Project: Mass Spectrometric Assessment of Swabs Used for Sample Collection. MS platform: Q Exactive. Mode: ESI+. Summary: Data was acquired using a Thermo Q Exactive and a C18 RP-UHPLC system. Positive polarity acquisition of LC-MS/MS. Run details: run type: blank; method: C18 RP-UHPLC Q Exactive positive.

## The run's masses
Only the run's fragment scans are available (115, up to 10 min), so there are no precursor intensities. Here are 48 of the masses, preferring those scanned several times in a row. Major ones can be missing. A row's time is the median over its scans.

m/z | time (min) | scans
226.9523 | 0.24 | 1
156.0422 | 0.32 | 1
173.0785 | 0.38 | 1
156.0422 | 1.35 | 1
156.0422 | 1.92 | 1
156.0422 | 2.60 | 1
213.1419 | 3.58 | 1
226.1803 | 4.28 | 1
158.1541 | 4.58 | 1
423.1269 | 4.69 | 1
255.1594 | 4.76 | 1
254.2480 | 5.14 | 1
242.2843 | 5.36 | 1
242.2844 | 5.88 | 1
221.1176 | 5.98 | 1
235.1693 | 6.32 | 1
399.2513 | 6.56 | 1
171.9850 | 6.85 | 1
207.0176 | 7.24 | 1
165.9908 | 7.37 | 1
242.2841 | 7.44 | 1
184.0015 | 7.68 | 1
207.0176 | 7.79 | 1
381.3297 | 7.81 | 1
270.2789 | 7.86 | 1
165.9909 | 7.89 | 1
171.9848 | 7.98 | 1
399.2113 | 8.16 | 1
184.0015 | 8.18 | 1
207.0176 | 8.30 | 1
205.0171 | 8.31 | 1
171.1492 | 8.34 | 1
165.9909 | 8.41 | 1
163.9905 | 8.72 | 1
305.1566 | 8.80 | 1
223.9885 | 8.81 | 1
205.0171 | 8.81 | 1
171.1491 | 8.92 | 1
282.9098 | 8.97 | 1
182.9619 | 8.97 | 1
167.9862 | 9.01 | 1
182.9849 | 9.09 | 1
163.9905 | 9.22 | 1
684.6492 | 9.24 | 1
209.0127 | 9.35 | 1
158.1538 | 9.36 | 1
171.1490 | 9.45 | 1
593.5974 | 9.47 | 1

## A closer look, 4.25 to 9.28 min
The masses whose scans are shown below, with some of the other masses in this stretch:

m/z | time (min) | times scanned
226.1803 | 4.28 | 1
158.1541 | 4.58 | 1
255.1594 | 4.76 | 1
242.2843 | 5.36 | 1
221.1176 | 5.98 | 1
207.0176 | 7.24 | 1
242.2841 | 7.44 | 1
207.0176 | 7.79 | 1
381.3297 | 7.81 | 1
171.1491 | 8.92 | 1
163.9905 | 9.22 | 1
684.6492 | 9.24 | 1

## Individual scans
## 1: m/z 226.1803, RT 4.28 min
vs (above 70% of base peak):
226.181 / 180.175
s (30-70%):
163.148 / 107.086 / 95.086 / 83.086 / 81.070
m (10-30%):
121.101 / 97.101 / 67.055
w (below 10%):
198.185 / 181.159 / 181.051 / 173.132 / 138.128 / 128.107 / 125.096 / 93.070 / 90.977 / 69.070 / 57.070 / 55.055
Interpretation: Ion formula C13H24NO2+; adduct and structure open. (p = 1.00).
Annotated peaks: 55.055 = C4H7+ | 57.070 = C4H9+ | 67.055 = C5H7+ | 69.070 = C5H9+ | 81.070 = C6H9+ | 83.086 = C6H11+ | 93.070 = C7H9+ | 95.086 = C7H11+ | 97.101 = C7H13+ | 107.086 = C8H11+ | 121.101 = C9H13+ | 125.096 = C8H13O+ | 128.107 = C7H14NO+ (loss of C6H10O) | 138.128 = C9H16N+ (loss of C4H8O2) | 163.148 = C12H19+ (loss of CH5NO2) | 173.132 = C13H17+ (loss of 2 H2O + NH3) | 180.175 = C12H22N+ (loss of CH2O2) | 181.159 = C12H21O+ (loss of CH3NO) | 198.185 = C12H24NO+ (loss of CO) | 226.181 = C13H24NO2+ precursor

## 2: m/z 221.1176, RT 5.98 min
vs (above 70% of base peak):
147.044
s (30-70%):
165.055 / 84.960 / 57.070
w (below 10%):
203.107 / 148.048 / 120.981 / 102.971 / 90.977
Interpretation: Likely formula C13H16O3 ([M+H]+, ion C13H17O3+). (p = 0.97). Class: Cinnamic acids and derivatives.
Structure candidates for C13H16O3 [M+H]+, most likely first: 41% 3-(3-tert-butyl-4-hydroxyphenyl)prop-2-enoic acid, CC(C)(C)c1cc(C=CC(=O)O)ccc1O | 6% 3-(4-butoxyphenyl)prop-2-enoic acid, CCCCOc1ccc(C=CC(=O)O)cc1 | 5% 3-(5-tert-butyl-2-hydroxyphenyl)prop-2-enoic acid, CC(C)(C)c1ccc(O)c(C=CC(=O)O)c1 | 4% 3-[4-(2-methylpropoxy)phenyl]prop-2-enoic acid, CC(C)COc1ccc(C=CC(=O)O)cc1 | 44% not listed
Annotated peaks: 57.070 = C4H9+ | 147.044 = C9H7O2+ (loss of C4H10O) | 165.055 = C9H9O3+ (loss of C4H8) | 203.107 = C13H15O2+ (loss of H2O)

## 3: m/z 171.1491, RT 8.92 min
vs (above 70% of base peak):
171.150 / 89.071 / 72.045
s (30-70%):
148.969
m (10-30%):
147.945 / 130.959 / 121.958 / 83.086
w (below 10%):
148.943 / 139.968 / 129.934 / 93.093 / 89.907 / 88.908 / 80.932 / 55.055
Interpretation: Likely formula C9H18N2O ([M+H]+, ion C9H19N2O+). (p = 0.91).
Structure candidates for C9H18N2O [M+H]+, most likely first: 30% 3-Cyclohexyl-1,1-dimethylurea, CN(C)C(=O)NC1CCCCC1 | 70% not listed
Annotated peaks: 55.055 = C4H7+ | 72.045 = C3H6NO+ (loss of C6H13N) | 83.086 = C6H11+ (loss of C3H8N2O) | 89.071 = C3H9N2O+ (loss of C6H10) | 171.150 = C9H19N2O+ precursor

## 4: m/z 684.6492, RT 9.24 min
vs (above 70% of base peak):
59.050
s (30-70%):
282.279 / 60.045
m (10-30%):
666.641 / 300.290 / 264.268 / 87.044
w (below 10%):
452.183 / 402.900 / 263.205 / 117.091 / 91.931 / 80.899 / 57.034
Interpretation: Likely formula C42H85NO5 ([M+H]+, ion C42H86NO5+). (p = 0.97).
Annotated peaks: 57.034 = C3H5O+ | 59.050 = C3H7O+ | 60.045 = C2H6NO+ | 87.044 = C4H7O2+ | 117.091 = C6H13O2+ | 264.268 = C18H34N+ | 282.279 = C18H36NO+ | 300.290 = C18H38NO2+ | 666.641 = C42H84NO4+ (loss of H2O)

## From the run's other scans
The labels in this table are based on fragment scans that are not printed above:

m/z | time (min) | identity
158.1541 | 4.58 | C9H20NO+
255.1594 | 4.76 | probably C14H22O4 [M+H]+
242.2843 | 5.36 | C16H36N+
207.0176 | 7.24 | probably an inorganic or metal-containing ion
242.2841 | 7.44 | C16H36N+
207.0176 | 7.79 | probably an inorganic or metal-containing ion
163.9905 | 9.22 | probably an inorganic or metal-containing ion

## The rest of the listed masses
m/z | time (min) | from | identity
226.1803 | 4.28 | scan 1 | C13H24NO2+
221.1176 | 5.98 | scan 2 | probably C13H16O3 [M+H]+
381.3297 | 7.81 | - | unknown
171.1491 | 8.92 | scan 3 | probably C9H18N2O [M+H]+
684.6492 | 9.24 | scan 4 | probably C42H85NO5 [M+H]+